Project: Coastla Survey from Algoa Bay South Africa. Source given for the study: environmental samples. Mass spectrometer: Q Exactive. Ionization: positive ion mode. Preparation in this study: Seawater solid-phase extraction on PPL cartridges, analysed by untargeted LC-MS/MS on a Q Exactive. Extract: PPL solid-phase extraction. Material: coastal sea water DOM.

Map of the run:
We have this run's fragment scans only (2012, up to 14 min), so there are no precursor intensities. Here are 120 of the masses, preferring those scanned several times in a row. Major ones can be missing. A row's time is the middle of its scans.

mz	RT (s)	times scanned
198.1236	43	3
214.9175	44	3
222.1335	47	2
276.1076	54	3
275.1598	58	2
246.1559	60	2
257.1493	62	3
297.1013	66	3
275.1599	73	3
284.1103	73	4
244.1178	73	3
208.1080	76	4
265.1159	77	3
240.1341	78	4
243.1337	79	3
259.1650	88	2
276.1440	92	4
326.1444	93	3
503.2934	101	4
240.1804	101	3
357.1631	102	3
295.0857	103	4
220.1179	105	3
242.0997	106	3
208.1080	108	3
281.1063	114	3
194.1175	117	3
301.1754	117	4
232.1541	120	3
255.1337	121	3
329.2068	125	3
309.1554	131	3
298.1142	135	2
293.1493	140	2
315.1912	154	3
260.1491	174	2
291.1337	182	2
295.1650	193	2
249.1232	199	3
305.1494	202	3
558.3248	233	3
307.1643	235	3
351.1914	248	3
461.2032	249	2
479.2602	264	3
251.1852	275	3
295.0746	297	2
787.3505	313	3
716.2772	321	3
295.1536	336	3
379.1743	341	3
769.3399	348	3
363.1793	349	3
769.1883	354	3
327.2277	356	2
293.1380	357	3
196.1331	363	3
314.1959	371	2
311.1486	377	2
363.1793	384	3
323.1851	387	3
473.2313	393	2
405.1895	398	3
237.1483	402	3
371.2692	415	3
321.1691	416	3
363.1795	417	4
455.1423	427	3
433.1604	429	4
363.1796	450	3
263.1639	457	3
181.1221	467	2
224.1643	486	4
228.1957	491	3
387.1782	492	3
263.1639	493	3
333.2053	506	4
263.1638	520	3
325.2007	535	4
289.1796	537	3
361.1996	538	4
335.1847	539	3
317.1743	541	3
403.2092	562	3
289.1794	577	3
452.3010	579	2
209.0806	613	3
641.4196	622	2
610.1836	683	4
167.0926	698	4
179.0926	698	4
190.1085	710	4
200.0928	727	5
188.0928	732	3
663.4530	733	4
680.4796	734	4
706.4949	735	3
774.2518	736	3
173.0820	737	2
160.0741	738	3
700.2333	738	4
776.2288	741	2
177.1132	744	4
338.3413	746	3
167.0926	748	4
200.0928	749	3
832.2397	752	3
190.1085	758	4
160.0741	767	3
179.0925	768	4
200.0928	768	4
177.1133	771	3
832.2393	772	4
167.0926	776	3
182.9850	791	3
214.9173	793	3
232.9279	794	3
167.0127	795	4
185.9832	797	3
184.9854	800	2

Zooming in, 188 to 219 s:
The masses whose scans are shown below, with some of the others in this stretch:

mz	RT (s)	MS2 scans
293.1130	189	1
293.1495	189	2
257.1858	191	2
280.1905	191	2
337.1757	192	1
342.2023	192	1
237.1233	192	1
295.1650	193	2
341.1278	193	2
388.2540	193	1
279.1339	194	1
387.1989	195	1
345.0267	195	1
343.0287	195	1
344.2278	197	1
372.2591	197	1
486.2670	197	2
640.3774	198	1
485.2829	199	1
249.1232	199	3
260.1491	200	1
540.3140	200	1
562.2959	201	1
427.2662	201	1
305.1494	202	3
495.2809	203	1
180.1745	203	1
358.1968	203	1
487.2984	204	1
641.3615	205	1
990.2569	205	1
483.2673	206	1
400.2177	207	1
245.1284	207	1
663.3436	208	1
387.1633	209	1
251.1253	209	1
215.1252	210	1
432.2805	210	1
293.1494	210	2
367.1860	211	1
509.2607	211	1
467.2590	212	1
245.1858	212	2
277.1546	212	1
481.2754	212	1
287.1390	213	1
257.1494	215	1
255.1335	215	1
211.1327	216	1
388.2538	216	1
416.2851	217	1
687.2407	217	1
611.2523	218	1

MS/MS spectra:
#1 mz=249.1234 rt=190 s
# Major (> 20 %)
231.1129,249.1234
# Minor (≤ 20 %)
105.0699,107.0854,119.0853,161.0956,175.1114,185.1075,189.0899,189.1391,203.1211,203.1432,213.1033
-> Composition C13H17N2O3+; not identified further. (p = 1.00).
Candidates for C13H16N2O3 [M+H]+, with the chance of each: CC1=C(N2CC2)C(=O)C(CCO)=C(N2CC2)C1=O: 7% | Cc1c(CO)c2c(n1C)C(=O)C=C(N(C)C)C2=O: 7% | other: 86%
Peak formulas, by exact mass: m/z 249.1234 C13H17N2O3+ precursor | m/z 231.1129 C13H15N2O2+ loss of H2O | m/z 213.1033 C13H13N2O+ loss of 2 H2O | m/z 185.1075 C12H13N2+ loss of CH2O2 + H2O

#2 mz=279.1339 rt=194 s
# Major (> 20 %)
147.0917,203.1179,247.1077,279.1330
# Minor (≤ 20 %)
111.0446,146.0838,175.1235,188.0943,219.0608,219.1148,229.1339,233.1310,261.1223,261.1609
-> [M+H]+ of C14H18N2O4; best candidate, uncertain: alpha-ribazole, Cc1cc2ncn(C3OC(CO)C(O)C3O)c2cc1C. (p = 0.69). Class: Nucleoside and nucleotide analogues.
Candidates for C14H18N2O4 [M+H]+, with the chance of each: alpha-ribazole, Cc1cc2ncn(C3OC(CO)C(O)C3O)c2cc1C: 69% | other: 31%
Peak formulas, by exact mass: m/z 279.1330 C14H19N2O4+ precursor | m/z 247.1077 C13H15N2O3+ loss of CH4O | m/z 203.1179 C12H15N2O+ loss of C2H4O3 | m/z 147.0917 C9H11N2+ loss of C5H8O4

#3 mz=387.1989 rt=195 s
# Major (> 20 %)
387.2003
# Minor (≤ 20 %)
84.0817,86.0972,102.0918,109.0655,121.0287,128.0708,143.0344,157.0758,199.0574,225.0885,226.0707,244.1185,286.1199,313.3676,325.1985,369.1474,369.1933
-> Low-mass fragments fit 157.0758 C10H9N2+, 143.0344 C6H7O4+, 128.0708 C6H10NO2+, 109.0655 C7H9O+, 102.0918 C5H12NO+, 86.0972 C5H12N+. Possible markers: 86.0972 (leucine or isoleucine immonium). No formula scored well. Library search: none.

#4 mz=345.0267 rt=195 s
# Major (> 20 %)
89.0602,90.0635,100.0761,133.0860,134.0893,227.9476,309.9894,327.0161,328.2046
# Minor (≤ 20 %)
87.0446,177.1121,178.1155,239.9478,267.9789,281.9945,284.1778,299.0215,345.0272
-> Losses from the precursor: H2O to 327.0161, H2O + NH3 to 309.9894. Low-mass fragments fit 133.0860 C6H13O3+, 100.0761 C5H10NO+, 89.0602 C4H9O2+. Possible markers: 133.0860 (polyethylene glycol unit), 89.0602 (polyethylene glycol unit). No formula scored well. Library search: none.

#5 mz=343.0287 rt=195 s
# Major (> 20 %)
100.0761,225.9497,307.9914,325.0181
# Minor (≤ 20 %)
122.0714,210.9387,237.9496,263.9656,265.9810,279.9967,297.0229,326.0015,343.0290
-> Likely formula C13H15BrN2O4 ([M+H]+, ion C13H16BrN2O4+). (p = 0.95). Class: Benzene and substituted derivatives.
Peak formulas, by exact mass: m/z 343.0290 C13H16BrN2O4+ precursor | m/z 325.0181 C13H14BrN2O3+ loss of H2O | m/z 307.9914 C13H11BrNO3+ loss of H2O + NH3 | m/z 297.0229 C12H14BrN2O2+ loss of CH2O2 | m/z 279.9967 C12H11BrNO2+ loss of CH5NO2 | m/z 265.9810 C11H9BrNO2+ loss of C2H7NO2 | m/z 237.9496 C9H5BrNO2+ loss of C4H11NO2 | m/z 225.9497 C8H5BrNO2+ loss of C5H11NO2 | m/z 100.0761 C5H10NO+

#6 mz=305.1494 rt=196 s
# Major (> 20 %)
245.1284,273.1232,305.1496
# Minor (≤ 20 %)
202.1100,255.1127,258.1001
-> Likely formula C16H20N2O4 ([M+H]+, ion C16H21N2O4+). (p = 0.95).
Candidates for C16H20N2O4 [M+H]+, with the chance of each: Tomaymycin, CC=C1CC2C(OC)Nc3cc(O)c(OC)cc3C(=O)N2C1: 39% | other: 61%
Peak formulas, by exact mass: m/z 305.1496 C16H21N2O4+ precursor | m/z 273.1232 C15H17N2O3+ loss of CH4O | m/z 255.1127 C15H15N2O2+ | m/z 245.1284 C14H17N2O2+ loss of C2H4O2

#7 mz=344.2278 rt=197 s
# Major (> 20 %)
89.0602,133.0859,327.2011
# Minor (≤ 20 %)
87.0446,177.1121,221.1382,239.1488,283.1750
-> heptaethylene glycol, OCCOCCOCCOCCOCCOCCOCCO; C14H30O8, [M+NH4]+. No standard was run. (p = 0.96). Class: Organooxygen compounds.
Candidates for C14H30O8 [M+NH4]+, with the chance of each: heptaethylene glycol, OCCOCCOCCOCCOCCOCCOCCO: 96% | other: 4%
Peak formulas, by exact mass: m/z 327.2011 C14H31O8+ loss of NH3 | m/z 177.1121 C8H17O4+ from *CCOCCOCCOCCO | m/z 133.0859 C6H13O3+ from *CCOCCOCCO | m/z 89.0602 C4H9O2+ from *CCOCCO

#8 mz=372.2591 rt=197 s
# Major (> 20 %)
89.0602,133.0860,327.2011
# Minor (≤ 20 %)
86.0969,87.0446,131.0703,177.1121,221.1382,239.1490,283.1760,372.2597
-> Likely formula C16H34O8 ([M+NH4]+, ion C16H38NO8+). (p = 0.96).
Candidates for C16H34O8 [M+NH4]+, with the chance of each: CCOCCOCCOCCOCCOCCOCCOCCO: 20% | other: 80%
Peak formulas, by exact mass: m/z 372.2597 C16H38NO8+ precursor | m/z 327.2011 C14H31O8+ loss of C2H7N | m/z 283.1760 C12H27O7+ loss of C4H11NO | m/z 239.1490 C10H23O6+ loss of C6H15NO2 | m/z 177.1121 C8H17O4+ | m/z 133.0860 C6H13O3+ | m/z 89.0602 C4H9O2+

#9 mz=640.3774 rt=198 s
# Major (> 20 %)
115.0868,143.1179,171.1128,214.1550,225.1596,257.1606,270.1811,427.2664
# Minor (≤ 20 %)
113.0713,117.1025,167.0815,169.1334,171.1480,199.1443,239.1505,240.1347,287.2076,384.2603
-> Low-mass fragments fit 143.1179 C7H15N2O+, 117.1025 C5H13N2O+, 115.0868 C5H11N2O+. No formula scored well. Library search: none.

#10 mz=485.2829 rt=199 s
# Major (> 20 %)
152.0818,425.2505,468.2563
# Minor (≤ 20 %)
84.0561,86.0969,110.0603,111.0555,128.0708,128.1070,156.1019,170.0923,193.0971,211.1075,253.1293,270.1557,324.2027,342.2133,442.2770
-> Low-mass fragments fit 170.0923 C7H12N3O2+, 152.0818 C7H10N3O+, 128.1070 C7H14NO+, 128.0708 C6H10NO2+, 110.0603 C6H8NO+, 86.0969 C5H12N+, 84.0561 C3H6N3+. No formula scored well. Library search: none.

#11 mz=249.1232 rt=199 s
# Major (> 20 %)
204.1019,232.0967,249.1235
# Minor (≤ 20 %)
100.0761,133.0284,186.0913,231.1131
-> Composition C13H17N2O3+; not identified further. (p = 1.00).
Peak formulas, by exact mass: m/z 249.1235 C13H17N2O3+ precursor | m/z 232.0967 C13H14NO3+ loss of NH3 | m/z 231.1131 C13H15N2O2+ loss of H2O | m/z 204.1019 C12H14NO2+ loss of CH3NO | m/z 186.0913 C12H12NO+ loss of CH5NO2

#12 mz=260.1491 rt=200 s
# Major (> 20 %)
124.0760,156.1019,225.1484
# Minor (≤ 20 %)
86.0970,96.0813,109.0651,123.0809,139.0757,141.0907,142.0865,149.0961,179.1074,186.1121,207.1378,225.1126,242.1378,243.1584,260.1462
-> Likely formula C12H21NO5 ([M+H]+, ion C12H22NO5+). (p = 0.72).
Peak formulas, by exact mass: m/z 225.1126 C12H17O4+ loss of H2O + NH3 | m/z 186.1121 C9H16NO3+ loss of C3H6O2 | m/z 179.1074 C11H15O2+ | m/z 156.1019 C8H14NO2+ loss of C4H8O3 | m/z 149.0961 C10H13O+ | m/z 142.0865 C7H12NO2+ loss of C5H10O3 | m/z 141.0907 C8H13O2+ loss of C4H9NO3 | m/z 139.0757 C8H11O2+ loss of C4H11NO3 | m/z 124.0760 C7H10NO+ loss of C5H12O4 | m/z 123.0809 C8H11O+ loss of C4H11NO4 | m/z 109.0651 C7H9O+ loss of C5H13NO4 | m/z 96.0813 C6H10N+ loss of C6H12O5 | m/z 86.0970 C5H12N+ loss of C7H10O5

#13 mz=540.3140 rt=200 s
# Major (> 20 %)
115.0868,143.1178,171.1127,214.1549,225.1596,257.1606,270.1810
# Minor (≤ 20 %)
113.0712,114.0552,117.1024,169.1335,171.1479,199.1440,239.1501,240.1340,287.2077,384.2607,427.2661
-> Low-mass fragments fit 143.1178 C7H15N2O+, 117.1024 C5H13N2O+, 115.0868 C5H11N2O+, 113.0712 C5H9N2O+. No formula scored well. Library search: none.

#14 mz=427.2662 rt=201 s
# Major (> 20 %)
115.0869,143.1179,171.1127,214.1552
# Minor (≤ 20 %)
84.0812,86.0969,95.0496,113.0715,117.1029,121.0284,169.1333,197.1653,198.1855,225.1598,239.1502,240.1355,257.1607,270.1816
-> Best ion formula, uncertain: C19H35N6O5+. (p = 0.60).
Peak formulas, by exact mass: m/z 270.1816 C13H24N3O3+ loss of C6H11N3O2 | m/z 257.1607 C11H21N4O3+ loss of C8H14N2O2 | m/z 239.1502 C11H19N4O2+ loss of C8H16N2O3 | m/z 225.1598 C12H21N2O2+ | m/z 214.1552 C10H20N3O2+ | m/z 198.1855 C12H24NO+ | m/z 171.1127 C8H15N2O2+ | m/z 169.1333 C9H17N2O+ | m/z 143.1179 C7H15N2O+ | m/z 115.0869 C5H11N2O+ | m/z 113.0715 C5H9N2O+

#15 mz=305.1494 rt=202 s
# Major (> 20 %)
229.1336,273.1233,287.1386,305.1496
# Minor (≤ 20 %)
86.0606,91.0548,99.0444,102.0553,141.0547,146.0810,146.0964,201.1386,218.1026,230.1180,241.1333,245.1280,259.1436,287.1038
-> Composition C16H21N2O4+; not identified further. (p = 0.99).
Peak formulas, by exact mass: m/z 305.1496 C16H21N2O4+ precursor | m/z 273.1233 C15H17N2O3+ loss of CH4O | m/z 241.1333 C15H17N2O+ loss of CH2O2 + H2O | m/z 230.1180 C14H16NO2+ loss of C2H5NO2 | m/z 229.1336 C14H17N2O+ loss of C2H4O3 | m/z 201.1386 C13H17N2+ loss of C3H4O4 | m/z 146.0964 C10H12N+ loss of C6H9NO4 | m/z 146.0810 C6H12NO3+ loss of C10H9NO | m/z 141.0547 C7H9O3+ loss of C9H12N2O | m/z 102.0553 C4H8NO2+ | m/z 99.0444 C5H7O2+ | m/z 91.0548 C7H7+ | m/z 86.0606 C4H8NO+

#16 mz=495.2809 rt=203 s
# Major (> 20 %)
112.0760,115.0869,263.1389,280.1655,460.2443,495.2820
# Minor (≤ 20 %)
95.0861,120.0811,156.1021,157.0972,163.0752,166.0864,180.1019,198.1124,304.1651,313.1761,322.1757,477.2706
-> Losses from the precursor: H2O to 477.2706, H2O + NH3 to 460.2443. Formula candidates: C24H39N4O7+ 0.82. The first would be C24H38N4O7 as [M+H]+. If C24H39N4O7+: fragments: 477.2706 C24H37N4O6+, 460.2443 C24H34N3O6+, 313.1761 C15H25N2O5+, 280.1655 C14H22N3O3+, 263.1389 C14H19N2O3+, 198.1124 C10H16NO3+, 180.1019 C10H14NO2+, 166.0864 C9H12NO2+, 163.0752 C10H11O2+, 157.0972 C7H13N2O2+, 156.1021 C8H14NO2+, 120.0811 C8H10N+, 115.0869 C5H11N2O+, 112.0760 C6H10NO+, 95.0861 C7H11+. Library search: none.

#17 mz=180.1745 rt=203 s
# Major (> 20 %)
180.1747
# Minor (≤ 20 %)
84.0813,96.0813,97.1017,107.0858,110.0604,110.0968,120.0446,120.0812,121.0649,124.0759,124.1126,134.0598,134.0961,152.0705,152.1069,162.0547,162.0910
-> Composition C12H22N+; not identified further.

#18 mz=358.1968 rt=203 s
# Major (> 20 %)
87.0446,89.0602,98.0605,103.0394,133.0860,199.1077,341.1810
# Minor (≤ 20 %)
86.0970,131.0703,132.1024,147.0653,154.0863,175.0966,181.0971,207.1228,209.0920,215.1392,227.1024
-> Likely formula C16H27N3O6 ([M+H]+, ion C16H28N3O6+). (p = 0.73).
Peak formulas, by exact mass: m/z 227.1024 C10H15N2O4+ loss of C6H13NO2 | m/z 215.1392 C10H19N2O3+ loss of C6H9NO3 | m/z 209.0920 C10H13N2O3+ loss of C6H15NO3 | m/z 207.1228 C9H19O5+ loss of C7H9N3O | m/z 199.1077 C9H15N2O3+ loss of C7H13NO3 | m/z 181.0971 C9H13N2O2+ loss of C7H15NO4 | m/z 175.0966 C8H15O4+ loss of C8H13N3O2 | m/z 154.0863 C8H12NO2+ | m/z 147.0653 C6H11O4+ | m/z 133.0860 C6H13O3+ | m/z 132.1024 C6H14NO2+ | m/z 131.0703 C6H11O3+ | m/z 103.0394 C4H7O3+ | m/z 98.0605 C5H8NO+ | m/z 89.0602 C4H9O2+ | m/z 87.0446 C4H7O2+ | m/z 86.0970 C5H12N+

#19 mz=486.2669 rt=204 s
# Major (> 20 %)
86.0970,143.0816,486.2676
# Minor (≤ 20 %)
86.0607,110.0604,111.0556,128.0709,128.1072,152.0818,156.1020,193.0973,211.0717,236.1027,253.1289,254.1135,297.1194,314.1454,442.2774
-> Losses from the precursor: CO2 to 442.2774. Low-mass fragments fit 156.1020 C8H14NO2+, 152.0818 C7H10N3O+, 143.0816 C6H11N2O2+, 128.1072 C7H14NO+, 128.0709 C6H10NO2+, 111.0556 C5H7N2O+, 110.0604 C6H8NO+, 86.0970 C5H12N+, 86.0607 C4H8NO+. Possible markers: 86.0970 (leucine or isoleucine immonium). Formula candidates: C20H36N7O7+ 0.23. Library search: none.

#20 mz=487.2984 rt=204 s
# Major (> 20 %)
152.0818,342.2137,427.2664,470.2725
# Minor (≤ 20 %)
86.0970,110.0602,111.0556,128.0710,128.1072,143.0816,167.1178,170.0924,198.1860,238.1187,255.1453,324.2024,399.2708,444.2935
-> Losses from the precursor: NH3 to 470.2725, HNCO to 444.2935. Formula candidates: C22H44N2NaO8+ 0.52. The first would be C22H44N2O8 as [M+Na]+. If C22H44N2NaO8+: peaks explained: 470.2725 C22H41NNaO8+, 444.2935 C21H43NNaO7+, 427.2664 C21H40NaO7+, 399.2708 C17H39N2O8+, 342.2137 C14H32NO8+, 324.2024 C14H30NO7+, 255.1453 C10H23O7+, 198.1860 C12H24NO+, 167.1178 C9H15N2O+, 143.0816 C6H11N2O2+, 128.1072 C7H14NO+, 128.0710 C6H10NO2+, 111.0556 C5H7N2O+, 110.0602 C6H8NO+, 86.0970 C5H12N+. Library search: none.

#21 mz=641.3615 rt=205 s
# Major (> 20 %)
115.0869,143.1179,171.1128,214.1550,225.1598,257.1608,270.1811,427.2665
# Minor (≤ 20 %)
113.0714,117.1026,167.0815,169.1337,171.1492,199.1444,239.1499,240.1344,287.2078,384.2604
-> Best ion formula, uncertain: C28H49N8O9+. (p = 0.74).
Peak formulas, by exact mass: m/z 270.1811 C13H24N3O3+ | m/z 257.1608 C11H21N4O3+ | m/z 225.1598 C12H21N2O2+ | m/z 214.1550 C10H20N3O2+ | m/z 171.1128 C8H15N2O2+ | m/z 169.1337 C9H17N2O+ | m/z 143.1179 C7H15N2O+ | m/z 117.1026 C5H13N2O+ | m/z 115.0869 C5H11N2O+ | m/z 113.0714 C5H9N2O+

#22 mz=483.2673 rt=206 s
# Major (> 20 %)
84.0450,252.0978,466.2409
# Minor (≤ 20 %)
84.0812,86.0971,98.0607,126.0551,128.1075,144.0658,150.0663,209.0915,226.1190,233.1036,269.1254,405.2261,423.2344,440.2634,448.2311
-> Low-mass fragments fit 126.0551 C6H8NO2+, 86.0971 C5H12N+, 84.0450 C4H6NO+. Possible markers: 84.0450 (glutamate or glutamine fragment). No formula scored well. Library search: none.

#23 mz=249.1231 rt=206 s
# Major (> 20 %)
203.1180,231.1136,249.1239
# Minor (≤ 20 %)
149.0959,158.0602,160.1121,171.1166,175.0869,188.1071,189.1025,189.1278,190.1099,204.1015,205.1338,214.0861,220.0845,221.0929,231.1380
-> Composition C13H17N2O3+; not identified further. (p = 0.99).
Peak formulas, by exact mass: m/z 249.1239 C13H17N2O3+ precursor | m/z 231.1136 C13H15N2O2+ loss of H2O | m/z 214.0861 C13H12NO2+ loss of H2O + NH3 | m/z 205.1338 C12H17N2O+ loss of CO2 | m/z 203.1180 C12H15N2O+ loss of CH2O2 | m/z 190.1099 C11H14N2O+• | m/z 189.1025 C11H13N2O+ loss of C2H4O2 | m/z 188.1071 C12H14NO+ loss of CH3NO2 | m/z 175.0869 C10H11N2O+ loss of C3H6O2 | m/z 158.0602 C10H8NO+ loss of C3H9NO2

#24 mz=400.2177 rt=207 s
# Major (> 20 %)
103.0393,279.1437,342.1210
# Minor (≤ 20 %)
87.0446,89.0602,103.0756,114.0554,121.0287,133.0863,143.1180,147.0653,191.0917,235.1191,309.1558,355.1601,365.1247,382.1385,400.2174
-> Likely formula C16H30O10 ([M+NH4]+, ion C16H34NO10+). (p = 0.88).
Candidates for C16H30O10 [M+NH4]+, with the chance of each: COC(=O)CCOCCOCCOCCOCCOCCOCC(=O)O: 14% | CCOC(=O)COCCOCCOCCOCCOCCOCC(=O)O (in silico): 11% | other: 75%
Peak formulas, by exact mass: m/z 400.2174 C16H34NO10+ precursor | m/z 355.1601 C14H27O10+ loss of C2H7N | m/z 309.1558 C13H25O8+ loss of C3H9NO2 | m/z 279.1437 C12H23O7+ loss of C4H11NO3 | m/z 235.1191 C10H19O6+ loss of C6H15NO4 | m/z 191.0917 C8H15O5+ | m/z 147.0653 C6H11O4+ | m/z 133.0863 C6H13O3+ | m/z 121.0287 C7H5O2+ | m/z 103.0756 C5H11O2+ | m/z 103.0393 C4H7O3+ | m/z 89.0602 C4H9O2+ | m/z 87.0446 C4H7O2+

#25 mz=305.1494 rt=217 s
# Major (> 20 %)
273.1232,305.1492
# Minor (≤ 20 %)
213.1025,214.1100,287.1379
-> Composition C16H21N2O4+; not identified further. (p = 0.99).
Peak formulas, by exact mass: m/z 305.1492 C16H21N2O4+ precursor | m/z 273.1232 C15H17N2O3+ loss of CH4O | m/z 214.1100 C13H14N2O+• | m/z 213.1025 C13H13N2O+ loss of C3H8O3

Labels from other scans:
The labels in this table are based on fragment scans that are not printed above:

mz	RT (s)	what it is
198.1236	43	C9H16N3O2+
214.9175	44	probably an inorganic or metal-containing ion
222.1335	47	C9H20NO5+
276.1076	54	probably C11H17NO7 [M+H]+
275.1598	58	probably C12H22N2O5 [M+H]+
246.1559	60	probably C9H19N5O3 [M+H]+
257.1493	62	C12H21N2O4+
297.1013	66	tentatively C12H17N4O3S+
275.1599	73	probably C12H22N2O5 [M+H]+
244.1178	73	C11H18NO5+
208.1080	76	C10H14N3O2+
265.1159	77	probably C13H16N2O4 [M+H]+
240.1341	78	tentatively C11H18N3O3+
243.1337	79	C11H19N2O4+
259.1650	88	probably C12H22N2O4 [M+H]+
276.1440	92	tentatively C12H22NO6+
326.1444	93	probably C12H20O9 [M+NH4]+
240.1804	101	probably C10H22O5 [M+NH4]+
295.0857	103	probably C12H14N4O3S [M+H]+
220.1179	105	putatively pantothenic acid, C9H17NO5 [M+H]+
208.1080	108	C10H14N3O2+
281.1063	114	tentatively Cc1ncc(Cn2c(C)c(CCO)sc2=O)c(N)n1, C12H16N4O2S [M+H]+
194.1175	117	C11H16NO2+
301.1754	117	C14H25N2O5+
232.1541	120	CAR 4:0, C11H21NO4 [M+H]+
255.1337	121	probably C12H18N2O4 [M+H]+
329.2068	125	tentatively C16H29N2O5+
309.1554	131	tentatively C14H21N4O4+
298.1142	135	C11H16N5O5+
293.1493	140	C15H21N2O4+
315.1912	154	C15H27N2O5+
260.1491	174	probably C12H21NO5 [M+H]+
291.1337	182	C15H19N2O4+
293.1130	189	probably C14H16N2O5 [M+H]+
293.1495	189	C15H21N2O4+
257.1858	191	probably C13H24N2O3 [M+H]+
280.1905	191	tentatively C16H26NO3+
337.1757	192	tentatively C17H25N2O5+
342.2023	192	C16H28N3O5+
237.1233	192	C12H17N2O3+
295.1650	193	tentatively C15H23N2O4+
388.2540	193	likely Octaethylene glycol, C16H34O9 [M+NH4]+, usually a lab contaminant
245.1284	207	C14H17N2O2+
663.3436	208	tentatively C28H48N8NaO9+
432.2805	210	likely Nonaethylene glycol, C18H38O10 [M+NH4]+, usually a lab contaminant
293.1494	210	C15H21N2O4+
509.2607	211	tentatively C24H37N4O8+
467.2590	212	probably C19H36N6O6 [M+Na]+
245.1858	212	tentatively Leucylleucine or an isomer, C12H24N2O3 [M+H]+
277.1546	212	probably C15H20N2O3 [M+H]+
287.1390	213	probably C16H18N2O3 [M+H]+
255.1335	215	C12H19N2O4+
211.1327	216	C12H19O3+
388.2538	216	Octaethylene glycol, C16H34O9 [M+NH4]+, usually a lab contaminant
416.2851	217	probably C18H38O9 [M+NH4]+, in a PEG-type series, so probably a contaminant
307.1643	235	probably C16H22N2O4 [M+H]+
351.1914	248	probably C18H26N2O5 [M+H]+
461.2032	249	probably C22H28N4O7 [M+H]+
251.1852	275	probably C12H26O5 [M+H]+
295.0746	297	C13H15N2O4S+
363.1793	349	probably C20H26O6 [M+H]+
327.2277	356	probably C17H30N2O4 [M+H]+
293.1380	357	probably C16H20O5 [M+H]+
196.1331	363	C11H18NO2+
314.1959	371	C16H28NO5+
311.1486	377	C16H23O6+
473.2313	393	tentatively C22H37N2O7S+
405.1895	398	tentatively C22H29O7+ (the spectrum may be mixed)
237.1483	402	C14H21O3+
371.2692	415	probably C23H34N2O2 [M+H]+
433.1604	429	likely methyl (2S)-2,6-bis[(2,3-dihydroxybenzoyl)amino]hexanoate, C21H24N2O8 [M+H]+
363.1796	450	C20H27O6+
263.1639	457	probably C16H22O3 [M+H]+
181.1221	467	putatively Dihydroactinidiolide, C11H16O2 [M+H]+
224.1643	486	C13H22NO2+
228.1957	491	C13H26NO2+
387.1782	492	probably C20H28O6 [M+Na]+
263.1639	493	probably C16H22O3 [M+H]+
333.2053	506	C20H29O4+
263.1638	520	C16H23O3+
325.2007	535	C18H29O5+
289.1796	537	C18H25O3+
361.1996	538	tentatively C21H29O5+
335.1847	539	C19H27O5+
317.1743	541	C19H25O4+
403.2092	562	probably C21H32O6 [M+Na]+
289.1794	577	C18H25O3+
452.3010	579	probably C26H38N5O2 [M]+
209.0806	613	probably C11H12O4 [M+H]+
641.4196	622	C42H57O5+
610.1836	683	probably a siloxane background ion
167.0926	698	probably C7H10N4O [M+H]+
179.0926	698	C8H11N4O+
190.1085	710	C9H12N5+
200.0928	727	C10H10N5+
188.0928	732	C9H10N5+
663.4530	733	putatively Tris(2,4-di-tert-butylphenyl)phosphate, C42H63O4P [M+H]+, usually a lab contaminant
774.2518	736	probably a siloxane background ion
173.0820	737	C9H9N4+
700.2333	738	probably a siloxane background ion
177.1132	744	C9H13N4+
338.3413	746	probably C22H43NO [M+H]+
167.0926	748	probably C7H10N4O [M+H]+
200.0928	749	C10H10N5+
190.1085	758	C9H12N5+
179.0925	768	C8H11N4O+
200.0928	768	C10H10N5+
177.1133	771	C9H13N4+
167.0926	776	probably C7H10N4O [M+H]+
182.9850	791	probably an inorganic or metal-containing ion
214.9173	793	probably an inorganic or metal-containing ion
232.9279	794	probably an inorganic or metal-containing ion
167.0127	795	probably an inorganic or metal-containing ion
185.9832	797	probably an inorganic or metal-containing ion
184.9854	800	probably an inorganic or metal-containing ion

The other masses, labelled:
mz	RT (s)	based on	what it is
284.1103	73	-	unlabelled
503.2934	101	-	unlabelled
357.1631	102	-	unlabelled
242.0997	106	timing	probably [M+Na]+ of the molecule that gives 220.1179 (putatively pantothenic acid)
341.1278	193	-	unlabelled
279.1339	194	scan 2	tentatively alpha-ribazole, C14H18N2O4 [M+H]+
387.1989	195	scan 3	unlabelled
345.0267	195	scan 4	unlabelled
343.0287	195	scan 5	probably C13H15BrN2O4 [M+H]+
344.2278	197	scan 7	heptaethylene glycol, C14H30O8 [M+NH4]+, usually a lab contaminant
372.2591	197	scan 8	probably C16H34O8 [M+NH4]+, in a PEG-type series, so probably a contaminant
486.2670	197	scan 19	unlabelled
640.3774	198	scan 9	unlabelled
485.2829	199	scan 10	unlabelled
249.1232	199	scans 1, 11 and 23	C13H17N2O3+
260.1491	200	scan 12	probably C12H21NO5 [M+H]+
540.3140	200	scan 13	unlabelled
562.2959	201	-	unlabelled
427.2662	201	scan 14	tentatively C19H35N6O5+
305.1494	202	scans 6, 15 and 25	probably C16H20N2O4 [M+H]+
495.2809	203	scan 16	unlabelled
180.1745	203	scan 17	probably C12H22N+
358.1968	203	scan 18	probably C16H27N3O6 [M+H]+
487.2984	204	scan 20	unlabelled
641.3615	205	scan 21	tentatively C28H49N8O9+
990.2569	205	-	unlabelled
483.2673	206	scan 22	unlabelled
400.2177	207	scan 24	probably C16H30O10 [M+NH4]+
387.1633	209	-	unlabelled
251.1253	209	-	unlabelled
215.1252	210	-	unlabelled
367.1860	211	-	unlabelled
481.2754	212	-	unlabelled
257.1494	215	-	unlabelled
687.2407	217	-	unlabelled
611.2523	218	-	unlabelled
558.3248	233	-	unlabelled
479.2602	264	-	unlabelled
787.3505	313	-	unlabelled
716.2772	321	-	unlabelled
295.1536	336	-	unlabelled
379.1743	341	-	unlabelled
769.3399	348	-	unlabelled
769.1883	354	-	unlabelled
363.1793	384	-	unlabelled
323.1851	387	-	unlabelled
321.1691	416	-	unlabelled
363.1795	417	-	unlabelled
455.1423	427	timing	probably [M+Na]+ of the molecule that gives 433.1604 (C21H24N2O8)
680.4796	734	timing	probably [M+NH4]+ of the molecule that gives 663.4530 (putatively Tris(2,4-di-tert-butylphenyl)phosphate), usually a lab contaminant
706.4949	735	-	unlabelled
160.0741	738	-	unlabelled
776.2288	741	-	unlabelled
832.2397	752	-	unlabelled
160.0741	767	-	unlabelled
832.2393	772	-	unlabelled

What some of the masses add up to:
- At 105 s, 2 masses probably come from one molecule, putatively pantothenic acid (C9H17NO5): 220.1179 [M+H]+ and 242.0997 [M+Na]+.
- At 429 s, 2 masses probably come from one molecule, likely methyl (2S)-2,6-bis[(2,3-dihydroxybenzoyl)amino]hexanoate (C21H24N2O8): 433.1604 [M+H]+ and 455.1423 [M+Na]+.
- At 733 s, 2 masses probably come from one molecule, putatively Tris(2,4-di-tert-butylphenyl)phosphate (C42H63O4P), usually a lab contaminant: 663.4530 [M+H]+ and 680.4796 [M+NH4]+.